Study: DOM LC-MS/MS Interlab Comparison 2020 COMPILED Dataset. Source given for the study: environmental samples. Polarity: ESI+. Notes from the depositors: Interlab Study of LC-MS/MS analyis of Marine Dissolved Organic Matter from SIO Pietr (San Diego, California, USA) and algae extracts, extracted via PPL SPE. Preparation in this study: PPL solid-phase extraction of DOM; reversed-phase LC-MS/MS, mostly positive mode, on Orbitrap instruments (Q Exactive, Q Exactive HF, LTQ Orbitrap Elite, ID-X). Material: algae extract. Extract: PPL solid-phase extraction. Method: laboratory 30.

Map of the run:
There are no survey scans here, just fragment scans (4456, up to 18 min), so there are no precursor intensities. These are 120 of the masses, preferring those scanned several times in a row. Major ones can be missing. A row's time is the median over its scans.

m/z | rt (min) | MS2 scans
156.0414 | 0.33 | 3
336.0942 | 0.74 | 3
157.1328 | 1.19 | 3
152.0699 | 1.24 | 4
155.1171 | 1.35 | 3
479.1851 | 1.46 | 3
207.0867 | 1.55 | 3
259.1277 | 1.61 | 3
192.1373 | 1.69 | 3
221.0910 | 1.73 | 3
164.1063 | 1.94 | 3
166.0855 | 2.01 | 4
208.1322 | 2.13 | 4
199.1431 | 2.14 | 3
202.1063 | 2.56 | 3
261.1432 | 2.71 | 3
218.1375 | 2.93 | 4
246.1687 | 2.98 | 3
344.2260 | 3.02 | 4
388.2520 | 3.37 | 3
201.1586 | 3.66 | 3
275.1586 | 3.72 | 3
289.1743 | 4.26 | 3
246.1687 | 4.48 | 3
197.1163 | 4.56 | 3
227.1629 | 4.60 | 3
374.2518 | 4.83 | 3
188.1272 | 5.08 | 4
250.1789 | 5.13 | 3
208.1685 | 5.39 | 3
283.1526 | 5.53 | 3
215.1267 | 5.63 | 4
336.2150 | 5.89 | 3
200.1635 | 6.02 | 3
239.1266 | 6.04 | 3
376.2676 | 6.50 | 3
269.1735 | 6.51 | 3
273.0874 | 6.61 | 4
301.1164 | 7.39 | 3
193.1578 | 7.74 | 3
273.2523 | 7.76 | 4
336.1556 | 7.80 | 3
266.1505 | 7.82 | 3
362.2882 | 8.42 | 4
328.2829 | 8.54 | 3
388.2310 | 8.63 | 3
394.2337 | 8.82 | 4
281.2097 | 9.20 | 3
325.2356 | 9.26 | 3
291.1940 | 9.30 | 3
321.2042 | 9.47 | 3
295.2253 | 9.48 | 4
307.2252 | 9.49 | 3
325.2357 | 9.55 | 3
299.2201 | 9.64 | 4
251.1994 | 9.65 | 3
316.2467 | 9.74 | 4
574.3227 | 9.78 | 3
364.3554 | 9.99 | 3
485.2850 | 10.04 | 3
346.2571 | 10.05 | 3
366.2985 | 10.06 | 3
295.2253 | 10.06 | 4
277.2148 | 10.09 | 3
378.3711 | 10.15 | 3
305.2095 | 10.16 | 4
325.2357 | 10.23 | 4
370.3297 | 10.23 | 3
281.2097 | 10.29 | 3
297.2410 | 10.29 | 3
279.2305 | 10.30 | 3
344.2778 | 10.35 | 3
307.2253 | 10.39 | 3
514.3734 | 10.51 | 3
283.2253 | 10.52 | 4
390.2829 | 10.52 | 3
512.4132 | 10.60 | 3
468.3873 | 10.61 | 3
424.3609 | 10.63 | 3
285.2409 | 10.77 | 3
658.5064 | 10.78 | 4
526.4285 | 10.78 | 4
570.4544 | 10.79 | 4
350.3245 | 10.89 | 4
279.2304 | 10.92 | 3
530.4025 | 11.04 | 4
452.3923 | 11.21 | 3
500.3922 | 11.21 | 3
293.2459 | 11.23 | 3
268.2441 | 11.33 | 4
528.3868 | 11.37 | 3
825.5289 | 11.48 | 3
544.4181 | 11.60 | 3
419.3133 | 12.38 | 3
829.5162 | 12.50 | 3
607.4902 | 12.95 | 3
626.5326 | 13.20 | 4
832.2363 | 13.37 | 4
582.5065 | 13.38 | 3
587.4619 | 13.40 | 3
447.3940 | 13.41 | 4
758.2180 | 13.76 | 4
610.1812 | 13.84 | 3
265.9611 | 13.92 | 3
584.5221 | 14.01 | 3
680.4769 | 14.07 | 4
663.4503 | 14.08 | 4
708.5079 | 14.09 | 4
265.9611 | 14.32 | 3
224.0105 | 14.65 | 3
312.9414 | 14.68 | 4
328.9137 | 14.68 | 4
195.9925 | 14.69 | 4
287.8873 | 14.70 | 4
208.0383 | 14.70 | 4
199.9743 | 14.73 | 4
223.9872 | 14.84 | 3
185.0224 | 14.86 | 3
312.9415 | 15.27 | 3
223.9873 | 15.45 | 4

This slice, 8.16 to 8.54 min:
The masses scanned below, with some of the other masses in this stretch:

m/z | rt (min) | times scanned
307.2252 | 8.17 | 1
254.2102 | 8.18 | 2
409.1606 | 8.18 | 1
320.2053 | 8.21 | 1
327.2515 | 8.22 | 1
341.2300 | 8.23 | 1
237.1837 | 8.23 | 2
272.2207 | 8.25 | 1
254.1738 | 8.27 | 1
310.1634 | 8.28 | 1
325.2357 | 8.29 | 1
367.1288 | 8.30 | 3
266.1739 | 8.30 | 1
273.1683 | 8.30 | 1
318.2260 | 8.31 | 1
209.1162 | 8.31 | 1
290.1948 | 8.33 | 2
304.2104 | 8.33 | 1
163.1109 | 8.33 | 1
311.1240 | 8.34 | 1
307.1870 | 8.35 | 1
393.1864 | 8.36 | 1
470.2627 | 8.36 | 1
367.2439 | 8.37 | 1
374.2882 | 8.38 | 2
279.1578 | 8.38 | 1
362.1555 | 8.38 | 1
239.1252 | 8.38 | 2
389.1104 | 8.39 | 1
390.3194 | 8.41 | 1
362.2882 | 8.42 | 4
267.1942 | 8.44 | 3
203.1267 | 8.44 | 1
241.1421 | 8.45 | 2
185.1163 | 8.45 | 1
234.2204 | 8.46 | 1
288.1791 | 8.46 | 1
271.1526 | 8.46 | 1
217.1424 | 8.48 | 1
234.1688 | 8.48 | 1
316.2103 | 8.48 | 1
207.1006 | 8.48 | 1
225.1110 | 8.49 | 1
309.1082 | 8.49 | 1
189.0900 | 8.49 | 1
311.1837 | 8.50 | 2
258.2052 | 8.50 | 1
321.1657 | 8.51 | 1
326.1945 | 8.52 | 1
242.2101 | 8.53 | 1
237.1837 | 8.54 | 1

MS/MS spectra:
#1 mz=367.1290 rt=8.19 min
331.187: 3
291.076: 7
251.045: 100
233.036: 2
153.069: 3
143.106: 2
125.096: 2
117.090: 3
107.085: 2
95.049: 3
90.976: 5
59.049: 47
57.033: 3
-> C18H24O6P+; most likely C18H23O6P as [M+H]+. No structure assigned. Confidence 0.95. Class: Organic phosphoric acids and derivatives.
Assigned peaks: 59.049 = C3H7O+ | 251.045 = C12H12O4P+ | 291.076 = C15H16O4P+ loss of C3H8O2

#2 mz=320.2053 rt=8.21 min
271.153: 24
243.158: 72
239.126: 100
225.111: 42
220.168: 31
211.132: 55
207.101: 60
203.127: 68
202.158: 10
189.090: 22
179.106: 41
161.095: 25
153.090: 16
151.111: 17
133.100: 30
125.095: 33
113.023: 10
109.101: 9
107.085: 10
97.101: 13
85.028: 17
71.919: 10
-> Ion formula C15H30NO6+; adduct and structure open. Confidence 1.00.
Assigned peaks: 85.028 = C4H5O2+ | 97.101 = C7H13+ | 107.085 = C8H11+ | 109.101 = C8H13+ | 113.023 = C5H5O3+ | 125.095 = C8H13O+ | 133.100 = C10H13+ | 151.111 = C10H15O+ | 153.090 = C9H13O2+ | 161.095 = C11H13O+ | 189.090 = C12H13O2+ | 202.158 = C14H20N+ | 203.127 = C10H19O4+ | 207.101 = C12H15O3+ | 211.132 = C12H19O3+ | 220.168 = C14H22NO+ | 225.111 = C12H17O4+ | 239.126 = C13H19O4+ | 243.158 = C13H23O4+ loss of C2H7NO2 | 271.153 = C14H23O5+

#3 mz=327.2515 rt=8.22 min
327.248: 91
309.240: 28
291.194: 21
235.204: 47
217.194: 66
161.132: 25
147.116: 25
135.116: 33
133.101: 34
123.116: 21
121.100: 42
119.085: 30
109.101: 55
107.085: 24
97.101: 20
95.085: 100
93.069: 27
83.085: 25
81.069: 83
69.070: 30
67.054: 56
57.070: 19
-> Tentative: Avocadyne Acetate (C19H34O4, [M+H]+), C#CCCCCCCCCCCCC(O)CC(O)COC(C)=O, or a close isomer. The spectrum does not separate it from Neodihydroprotolichesterinic acid.
Assigned peaks: 57.070 = C4H9+ | 67.054 = C5H7+ | 69.070 = C5H9+ | 81.069 = C6H9+ | 83.085 = C6H11+ | 93.069 = C7H9+ | 95.085 = C7H11+ | 97.101 = C7H13+ | 107.085 = C8H11+ | 109.101 = C8H13+ | 119.085 = C9H11+ | 121.100 = C9H13+ | 123.116 = C9H15+ | 133.101 = C10H13+ | 135.116 = C10H15+ | 147.116 = C11H15+ | 161.132 = C12H17+ | 327.248 = C19H35O4+ precursor

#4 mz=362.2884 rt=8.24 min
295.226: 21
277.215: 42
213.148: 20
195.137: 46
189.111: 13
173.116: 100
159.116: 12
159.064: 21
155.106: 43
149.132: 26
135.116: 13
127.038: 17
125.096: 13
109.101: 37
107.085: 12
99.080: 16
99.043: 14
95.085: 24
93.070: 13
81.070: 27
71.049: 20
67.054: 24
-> C19H40NO5+; most likely C19H36O5 as [M+NH4]+. No structure assigned. Confidence 0.95. Class: Fatty Acyls.
Assigned peaks: 67.054 = C5H7+ | 71.049 = C4H7O+ | 81.070 = C6H9+ | 93.070 = C7H9+ | 95.085 = C7H11+ | 99.043 = C5H7O2+ | 99.080 = C6H11O+ | 107.085 = C8H11+ | 109.101 = C8H13+ | 125.096 = C8H13O+ | 127.038 = C6H7O3+ | 135.116 = C10H15+ | 149.132 = C11H17+ | 155.106 = C9H15O2+ | 159.064 = C7H11O4+ | 159.116 = C12H15+ | 173.116 = C9H17O3+ | 189.111 = C9H17O4+ | 195.137 = C12H19O2+ | 277.215 = C18H29O2+ | 295.226 = C18H31O3+

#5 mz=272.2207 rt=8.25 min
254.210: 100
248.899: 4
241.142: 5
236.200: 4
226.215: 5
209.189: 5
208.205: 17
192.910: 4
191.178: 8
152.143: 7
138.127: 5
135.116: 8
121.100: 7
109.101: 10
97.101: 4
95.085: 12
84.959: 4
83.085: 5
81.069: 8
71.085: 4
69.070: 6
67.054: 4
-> C15H30NO3+; most likely C15H29NO3 as [M+H]+. No structure assigned. Confidence 0.97.
Chance of each structure for C15H29NO3 [M+H]+: 0.16 15-amino-15-oxopentadecanoic acid, NC(=O)CCCCCCCCCCCCCC(=O)O (in silico) | 0.84 none of these
Assigned peaks: 67.054 = C5H7+ | 69.070 = C5H9+ | 71.085 = C5H11+ | 81.069 = C6H9+ | 83.085 = C6H11+ | 95.085 = C7H11+ | 97.101 = C7H13+ | 109.101 = C8H13+ | 121.100 = C9H13+ | 135.116 = C10H15+ | 138.127 = C9H16N+ | 152.143 = C10H18N+ | 191.178 = C14H23+ | 208.205 = C14H26N+ loss of CH2O2 + H2O | 209.189 = C14H25O+ loss of CH5NO2 | 226.215 = C14H28NO+ loss of CH2O2 | 254.210 = C15H28NO2+ loss of H2O

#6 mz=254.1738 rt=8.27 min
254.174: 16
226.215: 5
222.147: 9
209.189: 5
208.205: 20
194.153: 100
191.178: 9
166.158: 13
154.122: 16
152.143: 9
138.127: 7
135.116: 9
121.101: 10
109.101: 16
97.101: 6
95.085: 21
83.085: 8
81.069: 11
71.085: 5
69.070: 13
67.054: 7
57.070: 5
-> Ion formula C14H24NO3+; adduct and structure open. Confidence 0.99.
Assigned peaks: 57.070 = C4H9+ | 67.054 = C5H7+ | 69.070 = C5H9+ | 71.085 = C5H11+ | 81.069 = C6H9+ | 83.085 = C6H11+ | 95.085 = C7H11+ | 97.101 = C7H13+ | 109.101 = C8H13+ | 121.101 = C9H13+ | 135.116 = C10H15+ | 138.127 = C9H16N+ | 152.143 = C10H18N+ | 154.122 = C9H16NO+ | 166.158 = C11H20N+ loss of C3H4O3 | 194.153 = C12H20NO+ loss of C2H4O2 | 222.147 = C13H20NO2+ loss of CH4O | 254.174 = C14H24NO3+ precursor

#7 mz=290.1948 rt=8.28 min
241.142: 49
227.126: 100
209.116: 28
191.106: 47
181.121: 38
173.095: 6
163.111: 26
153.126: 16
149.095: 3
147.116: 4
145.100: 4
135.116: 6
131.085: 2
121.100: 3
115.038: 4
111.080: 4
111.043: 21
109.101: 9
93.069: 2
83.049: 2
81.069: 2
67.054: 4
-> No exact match. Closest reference: 4-Oxododecanedioic acid, O=C(O)CCCCCCCC(=O)CCC(=O)O ([M+NH4]+ 262.1649), shifted by +28.0313 (+C2H4). Likely C14H24O5, observed as [M+NH4]+. Treat the relationship as a lead only.
Assigned peaks: 83.049 = C5H7O+ | 93.069 = C7H9+ | 109.101 = C8H13+ | 111.043 = C6H7O2+ | 111.080 = C7H11O+ | 121.100 = C9H13+ | 135.116 = C10H15+ | 145.100 = C11H13+ | 147.116 = C11H15+ | 149.095 = C10H13O+ | 153.126 = C10H17O+ | 163.111 = C11H15O+ | 173.095 = C12H13O+ | 181.121 = C11H17O2+ | 191.106 = C12H15O2+ | 209.116 = C12H17O3+ | 227.126 = C12H19O4+

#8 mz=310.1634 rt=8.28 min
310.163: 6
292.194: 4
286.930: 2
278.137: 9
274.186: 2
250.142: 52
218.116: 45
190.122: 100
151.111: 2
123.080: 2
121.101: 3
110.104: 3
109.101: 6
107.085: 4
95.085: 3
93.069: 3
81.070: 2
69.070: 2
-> Ion formula C16H24NO5+; adduct and structure open. Confidence 0.99.
Assigned peaks: 109.101 = C8H13+ | 190.122 = C12H16NO+ | 218.116 = C13H16NO2+ loss of C3H8O3 | 250.142 = C14H20NO3+ loss of C2H4O2 | 278.137 = C15H20NO4+ loss of CH4O | 310.163 = C16H24NO5+ precursor

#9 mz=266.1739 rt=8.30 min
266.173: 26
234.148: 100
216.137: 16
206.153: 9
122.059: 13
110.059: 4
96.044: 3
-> Ion formula C15H24NO3+; adduct and structure open. Confidence 1.00.
Assigned peaks: 122.059 = C7H8NO+ | 206.153 = C13H20NO+ loss of C2H4O2 | 216.137 = C14H18NO+ | 234.148 = C14H20NO2+ loss of CH4O | 266.173 = C15H24NO3+ precursor

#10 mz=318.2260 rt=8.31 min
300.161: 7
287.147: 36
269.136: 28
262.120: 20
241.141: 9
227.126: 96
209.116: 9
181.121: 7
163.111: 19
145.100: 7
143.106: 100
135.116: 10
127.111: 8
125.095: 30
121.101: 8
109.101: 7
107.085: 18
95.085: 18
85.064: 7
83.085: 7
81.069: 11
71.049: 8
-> C16H32NO5+; most likely C16H28O5 as [M+NH4]+. No structure assigned. A better scan would help confirm this. Confidence 0.91.
Assigned peaks: 71.049 = C4H7O+ | 81.069 = C6H9+ | 83.085 = C6H11+ | 85.064 = C5H9O+ | 95.085 = C7H11+ | 107.085 = C8H11+ | 109.101 = C8H13+ | 121.101 = C9H13+ | 125.095 = C8H13O+ | 127.111 = C8H15O+ | 135.116 = C10H15+ | 143.106 = C8H15O2+ | 145.100 = C11H13+ | 163.111 = C11H15O+ | 241.141 = C13H21O4+

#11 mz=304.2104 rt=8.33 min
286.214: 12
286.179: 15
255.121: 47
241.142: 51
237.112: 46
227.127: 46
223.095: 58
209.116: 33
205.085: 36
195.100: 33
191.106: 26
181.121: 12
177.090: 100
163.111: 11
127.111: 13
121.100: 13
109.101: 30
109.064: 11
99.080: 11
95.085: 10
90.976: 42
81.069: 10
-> Ion formula C15H30NO5+; adduct and structure open. A better scan would help confirm this.

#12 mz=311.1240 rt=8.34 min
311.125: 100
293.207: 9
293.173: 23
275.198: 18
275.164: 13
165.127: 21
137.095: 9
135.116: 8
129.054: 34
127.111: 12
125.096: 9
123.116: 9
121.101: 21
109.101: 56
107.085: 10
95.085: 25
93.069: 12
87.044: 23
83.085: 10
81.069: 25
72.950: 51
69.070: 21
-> Comes out with scan 7, and together they fit one molecule, C14H24O5, as [M+NH4]+ there and [M+K]+ here. So this ion is probably C14H24KO5+.
Assigned peaks: 69.070 = C5H9+ | 81.069 = C6H9+ | 83.085 = C6H11+ | 87.044 = C4H7O2+ | 93.069 = C7H9+ | 95.085 = C7H11+ | 107.085 = C8H11+ | 109.101 = C8H13+ | 121.101 = C9H13+ | 123.116 = C9H15+ | 125.096 = C8H13O+ | 127.111 = C8H15O+ | 129.054 = C6H9O3+ | 135.116 = C10H15+ | 137.095 = C9H13O+ | 165.127 = C11H17O+ | 311.125 = C14H24KO5+ precursor

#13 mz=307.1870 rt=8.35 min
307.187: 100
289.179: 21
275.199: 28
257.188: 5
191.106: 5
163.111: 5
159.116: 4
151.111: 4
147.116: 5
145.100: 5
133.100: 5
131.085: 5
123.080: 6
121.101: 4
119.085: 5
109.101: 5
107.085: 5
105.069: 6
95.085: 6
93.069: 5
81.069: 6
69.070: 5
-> Tentative composition C16H28NaO4+. This ion alone may not settle the call. Confidence 0.88.
Assigned peaks: 69.070 = C5H9+ | 81.069 = C6H9+ | 93.069 = C7H9+ | 95.085 = C7H11+ | 105.069 = C8H9+ | 107.085 = C8H11+ | 109.101 = C8H13+ | 119.085 = C9H11+ | 121.101 = C9H13+ | 123.080 = C8H11O+ | 131.085 = C10H11+ | 133.100 = C10H13+ | 145.100 = C11H13+ | 147.116 = C11H15+ | 151.111 = C10H15O+ | 159.116 = C12H15+ | 163.111 = C11H15O+ | 307.187 = C16H28NaO4+ precursor

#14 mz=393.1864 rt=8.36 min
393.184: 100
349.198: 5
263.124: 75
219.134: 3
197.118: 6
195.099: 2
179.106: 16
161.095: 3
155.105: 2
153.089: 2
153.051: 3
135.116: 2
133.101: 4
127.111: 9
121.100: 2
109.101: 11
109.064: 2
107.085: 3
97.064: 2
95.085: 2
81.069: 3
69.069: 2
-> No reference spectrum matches. Formula candidates: C19H30NaO7+, score 0.22. Low-mass fragments fit 133.101 C10H13+, 127.111 C8H15O+, 109.101 C8H13+.

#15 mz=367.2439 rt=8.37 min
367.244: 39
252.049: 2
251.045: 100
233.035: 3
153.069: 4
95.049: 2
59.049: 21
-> Appears at about the same time as scan 4, and together they fit one molecule, C19H36O5, as [M+NH4]+ there and [M+Na]+ here. The ion is then C19H36NaO5+.

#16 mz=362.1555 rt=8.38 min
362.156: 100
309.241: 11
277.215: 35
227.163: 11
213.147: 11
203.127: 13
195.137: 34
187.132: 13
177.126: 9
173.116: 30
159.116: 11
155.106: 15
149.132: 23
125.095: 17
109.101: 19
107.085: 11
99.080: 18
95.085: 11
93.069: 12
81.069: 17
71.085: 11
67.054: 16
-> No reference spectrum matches. Formula: undetermined. Low-mass fragments fit 173.116 C9H17O3+, 159.116 C12H15+, 155.106 C9H15O2+, 149.132 C11H17+, 125.095 C8H13O+, 109.101 C8H13+, 107.085 C8H11+, 99.080 C6H11O+, 95.085 C7H11+, 93.069 C7H9+, 81.069 C6H9+, 71.085 C5H11+, 67.054 C5H7+.

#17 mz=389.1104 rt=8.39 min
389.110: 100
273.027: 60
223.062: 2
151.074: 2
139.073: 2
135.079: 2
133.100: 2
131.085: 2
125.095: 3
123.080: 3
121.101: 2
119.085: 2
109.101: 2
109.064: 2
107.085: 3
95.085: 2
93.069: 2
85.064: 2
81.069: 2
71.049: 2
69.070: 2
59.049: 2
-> C18H23NaO6P+; most likely C18H23O6P as [M+Na]+. No structure assigned. Confidence 0.91. Class: Organic phosphoric acids and derivatives. This ion alone may not settle the call.
Assigned peaks: 107.085 = C8H11+ | 109.101 = C8H13+ | 123.080 = C8H11O+ | 125.095 = C8H13O+ | 273.027 = C12H11NaO4P+ | 389.110 = C18H23NaO6P+ precursor

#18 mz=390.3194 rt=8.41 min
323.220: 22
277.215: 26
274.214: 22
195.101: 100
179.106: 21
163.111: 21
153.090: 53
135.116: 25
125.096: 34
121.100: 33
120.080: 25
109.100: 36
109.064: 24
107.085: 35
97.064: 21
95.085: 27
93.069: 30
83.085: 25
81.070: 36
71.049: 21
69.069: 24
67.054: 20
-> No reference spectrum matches. Formula candidates: C21H44NO5+, score 0.84. Top candidate: [M+NH4]+ of C21H40O5. Under C21H44NO5+: assigned product ions: 277.215 C18H29O2+, 274.214 C18H28NO+, 195.101 C11H15O3+, 179.106 C11H15O2+, 163.111 C11H15O+, 153.090 C9H13O2+, 135.116 C10H15+, 125.096 C8H13O+, 121.100 C9H13+, 109.100 C8H13+, 109.064 C7H9O+, 107.085 C8H11+, 97.064 C6H9O+, 95.085 C7H11+, 93.069 C7H9+, 83.085 C6H11+, 81.070 C6H9+, 71.049 C4H7O+, 69.069 C5H9+, 67.054 C5H7+.

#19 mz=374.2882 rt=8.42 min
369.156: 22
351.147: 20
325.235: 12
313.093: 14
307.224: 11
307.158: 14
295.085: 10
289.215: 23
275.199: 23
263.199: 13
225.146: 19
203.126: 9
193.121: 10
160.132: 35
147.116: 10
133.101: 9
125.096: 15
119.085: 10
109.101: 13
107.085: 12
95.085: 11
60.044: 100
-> Tentative composition C20H40NO5+. Confidence 0.77.
Assigned peaks: 60.044 = C2H6NO+ | 95.085 = C7H11+ | 107.085 = C8H11+ | 109.101 = C8H13+ | 119.085 = C9H11+ | 125.096 = C8H13O+ | 133.101 = C10H13+ | 147.116 = C11H15+ | 160.132 = C8H18NO2+ | 193.121 = C12H17O2+ | 203.126 = C10H19O4+ | 263.199 = C17H27O2+ | 275.199 = C18H27O2+ | 289.215 = C19H29O2+ | 307.224 = C19H31O3+ | 325.235 = C19H33O4+

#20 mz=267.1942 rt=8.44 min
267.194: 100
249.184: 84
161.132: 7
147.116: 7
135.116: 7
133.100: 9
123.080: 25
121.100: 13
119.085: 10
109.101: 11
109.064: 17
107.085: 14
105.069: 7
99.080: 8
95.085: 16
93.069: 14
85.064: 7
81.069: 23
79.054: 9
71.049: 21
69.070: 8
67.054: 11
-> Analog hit: FA 18:2;O3 | [M+H-2H2O]+ | delta -26.0157 | -C2H2. That gives C16H27O3+. Treat the relationship as a lead only.
Assigned peaks: 67.054 = C5H7+ | 69.070 = C5H9+ | 71.049 = C4H7O+ | 79.054 = C6H7+ | 81.069 = C6H9+ | 93.069 = C7H9+ | 95.085 = C7H11+ | 99.080 = C6H11O+ | 105.069 = C8H9+ | 107.085 = C8H11+ | 109.064 = C7H9O+ | 109.101 = C8H13+ | 119.085 = C9H11+ | 121.100 = C9H13+ | 123.080 = C8H11O+ | 133.100 = C10H13+ | 135.116 = C10H15+ | 147.116 = C11H15+ | 161.132 = C12H17+ | 249.184 = C16H25O2+ loss of H2O | 267.194 = C16H27O3+ precursor

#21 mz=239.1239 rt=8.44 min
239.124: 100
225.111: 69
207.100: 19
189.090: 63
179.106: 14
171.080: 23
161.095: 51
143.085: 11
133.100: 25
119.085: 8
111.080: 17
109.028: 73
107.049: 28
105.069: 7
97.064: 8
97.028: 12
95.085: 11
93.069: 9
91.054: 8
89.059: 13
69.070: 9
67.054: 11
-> Tentative composition C11H20NaO4+. A better scan would help confirm this. Confidence 0.86.
Assigned peaks: 67.054 = C5H7+ | 69.070 = C5H9+ | 89.059 = C4H9O2+ | 91.054 = C7H7+ | 93.069 = C7H9+ | 95.085 = C7H11+ | 97.028 = C5H5O2+ | 97.064 = C6H9O+ | 105.069 = C8H9+ | 107.049 = C7H7O+ | 109.028 = C6H5O2+ | 111.080 = C7H11O+ | 119.085 = C9H11+ | 133.100 = C10H13+ | 143.085 = C11H11+ | 161.095 = C11H13O+ | 179.106 = C11H15O2+ | 239.124 = C11H20NaO4+ precursor

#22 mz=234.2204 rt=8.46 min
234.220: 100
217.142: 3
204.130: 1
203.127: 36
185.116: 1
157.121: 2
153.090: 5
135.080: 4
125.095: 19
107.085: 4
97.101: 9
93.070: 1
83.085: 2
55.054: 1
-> Tentative composition C16H28N+. This ion alone may not settle the call.

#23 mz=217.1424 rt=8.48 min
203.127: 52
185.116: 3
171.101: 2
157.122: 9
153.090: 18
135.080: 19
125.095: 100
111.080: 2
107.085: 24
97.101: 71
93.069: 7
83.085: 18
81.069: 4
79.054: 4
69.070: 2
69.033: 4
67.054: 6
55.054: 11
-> Likely Dimethyl azelate, COC(=O)CCCCCCCC(=O)OC (C11H20O4, [M+H]+). Confidence 0.71. Class: Fatty Acyls.
Chance of each structure for C11H20O4 [M+H]+: 0.71 Dimethyl azelate, COC(=O)CCCCCCCC(=O)OC | 0.04 10-Methoxy-10-oxodecanoic acid, COC(=O)CCCCCCCCC(=O)O | 0.25 none of these
Assigned peaks: 55.054 = C4H7+ | 67.054 = C5H7+ | 69.033 = C4H5O+ | 83.085 = C6H11+ | 93.069 = C7H9+ | 97.101 = C7H13+ | 107.085 = C8H11+ | 125.095 = C8H13O+ loss of C3H8O3 | 135.080 = C9H11O+ | 153.090 = C9H13O2+ | 157.122 = C9H17O2+ loss of C2H4O2 | 203.127 = C10H19O4+ loss of CH2

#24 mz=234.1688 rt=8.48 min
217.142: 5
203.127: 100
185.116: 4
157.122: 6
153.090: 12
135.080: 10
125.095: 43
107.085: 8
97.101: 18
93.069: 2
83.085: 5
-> Appears at about the same time as scan 23, and together they fit one molecule, C11H20O4, as [M+H]+ there and [M+NH4]+ here. Tentatively Dimethyl azelate, COC(=O)CCCCCCCC(=O)OC or a related isomer (C11H20O4, [M+NH4]+). Confidence 0.51.
Chance of each structure for C11H20O4 [M+NH4]+: 0.32 Dimethyl azelate, COC(=O)CCCCCCCC(=O)OC | 0.06 10-Methoxy-10-oxodecanoic acid, COC(=O)CCCCCCCCC(=O)O | 0.62 none of these
Assigned peaks: 83.085 = C6H11+ | 97.101 = C7H13+ | 107.085 = C8H11+ | 125.095 = C8H13O+ | 135.080 = C9H11O+ | 153.090 = C9H13O2+ | 157.122 = C9H17O2+ loss of C2H7NO2 | 203.127 = C10H19O4+ loss of CH5N | 217.142 = C11H21O4+ loss of NH3

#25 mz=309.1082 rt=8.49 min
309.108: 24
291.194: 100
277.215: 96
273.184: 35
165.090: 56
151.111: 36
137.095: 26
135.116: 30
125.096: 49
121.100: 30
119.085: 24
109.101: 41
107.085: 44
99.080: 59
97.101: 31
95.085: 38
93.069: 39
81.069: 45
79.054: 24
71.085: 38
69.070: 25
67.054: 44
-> C14H22KO5+; most likely C14H22O5 as [M+K]+. No structure assigned. This ion alone may not settle the call. Confidence 0.82.
Assigned peaks: 67.054 = C5H7+ | 69.070 = C5H9+ | 71.085 = C5H11+ | 79.054 = C6H7+ | 81.069 = C6H9+ | 93.069 = C7H9+ | 95.085 = C7H11+ | 97.101 = C7H13+ | 99.080 = C6H11O+ | 107.085 = C8H11+ | 109.101 = C8H13+ | 119.085 = C9H11+ | 121.100 = C9H13+ | 125.096 = C8H13O+ | 135.116 = C10H15+ | 137.095 = C9H13O+ | 151.111 = C10H15O+ | 165.090 = C10H13O2+ | 309.108 = C14H22KO5+ precursor

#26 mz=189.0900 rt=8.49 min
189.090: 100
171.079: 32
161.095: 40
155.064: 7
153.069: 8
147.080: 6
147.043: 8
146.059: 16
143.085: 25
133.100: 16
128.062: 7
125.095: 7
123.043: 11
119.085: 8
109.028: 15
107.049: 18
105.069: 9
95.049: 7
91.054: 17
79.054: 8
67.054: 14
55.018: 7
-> Ion formula C12H13O2+; adduct and structure open. Confidence 1.00.
Assigned peaks: 55.018 = C3H3O+ | 67.054 = C5H7+ | 79.054 = C6H7+ | 91.054 = C7H7+ loss of C5H6O2 | 95.049 = C6H7O+ loss of C6H6O | 105.069 = C8H9+ loss of C4H4O2 | 107.049 = C7H7O+ loss of C5H6O | 109.028 = C6H5O2+ loss of C6H8 | 119.085 = C9H11+ loss of C3H2O2 | 123.043 = C7H7O2+ loss of C5H6 | 128.062 = C10H8+• | 133.100 = C10H13+ loss of C2O2 | 143.085 = C11H11+ loss of CH2O2 | 147.043 = C9H7O2+ loss of C3H6 | 147.080 = C10H11O+ loss of C2H2O | 153.069 = C12H9+ loss of 2 H2O | 161.095 = C11H13O+ loss of CO | 171.079 = C12H11O+ loss of H2O | 189.090 = C12H13O2+ precursor

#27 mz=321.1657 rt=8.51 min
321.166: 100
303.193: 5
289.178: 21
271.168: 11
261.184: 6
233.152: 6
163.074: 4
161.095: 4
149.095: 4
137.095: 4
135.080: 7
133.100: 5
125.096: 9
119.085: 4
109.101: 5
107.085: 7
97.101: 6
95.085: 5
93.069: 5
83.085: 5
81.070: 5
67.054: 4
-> Ion formula C16H26NaO5+; adduct and structure open. This ion alone may not settle the call. Confidence 0.91.
Assigned peaks: 67.054 = C5H7+ | 81.070 = C6H9+ | 83.085 = C6H11+ | 93.069 = C7H9+ | 95.085 = C7H11+ | 97.101 = C7H13+ | 107.085 = C8H11+ | 109.101 = C8H13+ | 119.085 = C9H11+ | 125.096 = C8H13O+ | 133.100 = C10H13+ | 135.080 = C9H11O+ | 137.095 = C9H13O+ | 149.095 = C10H13O+ | 161.095 = C11H13O+ | 163.074 = C10H11O2+ | 233.152 = C15H21O2+ | 321.166 = C16H26NaO5+ precursor

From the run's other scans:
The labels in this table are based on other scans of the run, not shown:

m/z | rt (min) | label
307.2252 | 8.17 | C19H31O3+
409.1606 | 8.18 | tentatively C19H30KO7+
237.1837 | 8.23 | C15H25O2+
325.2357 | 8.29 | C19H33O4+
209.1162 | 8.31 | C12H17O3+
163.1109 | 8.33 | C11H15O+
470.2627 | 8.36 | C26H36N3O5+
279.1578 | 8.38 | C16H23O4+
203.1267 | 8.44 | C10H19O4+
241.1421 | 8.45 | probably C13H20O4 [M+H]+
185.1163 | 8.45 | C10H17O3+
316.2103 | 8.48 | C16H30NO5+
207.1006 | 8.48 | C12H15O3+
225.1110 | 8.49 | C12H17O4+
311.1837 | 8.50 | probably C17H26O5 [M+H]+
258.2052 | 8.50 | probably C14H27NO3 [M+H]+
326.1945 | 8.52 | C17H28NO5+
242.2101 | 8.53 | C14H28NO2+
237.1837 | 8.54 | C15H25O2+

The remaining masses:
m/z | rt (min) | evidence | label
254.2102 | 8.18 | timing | probably [M+H-H2O]+ of the molecule that gives 272.2207 (C15H29NO3)
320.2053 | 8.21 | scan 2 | C15H30NO6+
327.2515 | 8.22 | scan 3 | tentatively Avocadyne Acetate or an isomer, C19H34O4 [M+H]+
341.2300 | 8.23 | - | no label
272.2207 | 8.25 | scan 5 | probably C15H29NO3 [M+H]+
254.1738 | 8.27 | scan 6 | C14H24NO3+
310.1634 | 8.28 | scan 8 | C16H24NO5+
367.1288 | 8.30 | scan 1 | probably C18H23O6P [M+H]+
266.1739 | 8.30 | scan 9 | C15H24NO3+
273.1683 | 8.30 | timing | probably [M+H]+ of the molecule that gives 290.1948 (C14H24O5)
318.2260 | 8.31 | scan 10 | probably C16H28O5 [M+NH4]+
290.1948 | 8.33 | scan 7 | probably C14H24O5 [M+NH4]+
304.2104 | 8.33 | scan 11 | probably C15H30NO5+
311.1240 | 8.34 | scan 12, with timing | probably [M+K]+ of the molecule that gives 290.1948 (C14H24O5)
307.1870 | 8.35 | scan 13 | tentatively C16H28NaO4+
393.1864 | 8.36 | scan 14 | no label
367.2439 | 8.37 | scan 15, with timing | probably [M+Na]+ of the molecule that gives 362.2882 (C19H36O5)
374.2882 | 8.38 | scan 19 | tentatively C20H40NO5+
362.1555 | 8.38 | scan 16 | no label
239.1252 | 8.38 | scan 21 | tentatively C11H20NaO4+
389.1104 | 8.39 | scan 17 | probably C18H23O6P [M+Na]+
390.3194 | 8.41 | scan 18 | no label
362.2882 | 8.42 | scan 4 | probably C19H36O5 [M+NH4]+
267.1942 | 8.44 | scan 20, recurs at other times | C16H27O3+ (perhaps background, or a peak's tail)
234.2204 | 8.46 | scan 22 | tentatively C16H28N+
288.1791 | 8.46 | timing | probably [M+NH4]+ of the molecule that gives 309.1082 (C14H22O5)
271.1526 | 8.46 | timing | probably [M+H]+ of the molecule that gives 309.1082 (C14H22O5)
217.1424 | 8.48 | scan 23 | likely Dimethyl azelate, C11H20O4 [M+H]+
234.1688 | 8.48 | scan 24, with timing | probably [M+NH4]+ of the molecule that gives 217.1424 (likely Dimethyl azelate)
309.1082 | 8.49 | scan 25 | probably C14H22O5 [M+K]+
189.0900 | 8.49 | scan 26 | C12H13O2+
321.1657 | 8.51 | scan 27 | probably C16H26NaO5+

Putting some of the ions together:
- At 8.25 min, 2 masses probably come from one molecule, C15H29NO3: 272.2207 [M+H]+ and 254.2102 [M+H-H2O]+.
- At 8.33 min, 3 masses probably come from one molecule, C14H24O5: 290.1948 [M+NH4]+, 273.1683 [M+H]+ and 311.1240 [M+K]+.
- At 8.42 min, 2 masses probably come from one molecule, C19H36O5: 362.2882 [M+NH4]+ and 367.2439 [M+Na]+.
- At 8.48 min, 2 masses probably come from one molecule, likely Dimethyl azelate (C11H20O4): 217.1424 [M+H]+ and 234.1688 [M+NH4]+.
- At 8.49 min, 3 masses probably come from one molecule, C14H22O5: 309.1082 [M+K]+, 271.1526 [M+H]+ and 288.1791 [M+NH4]+.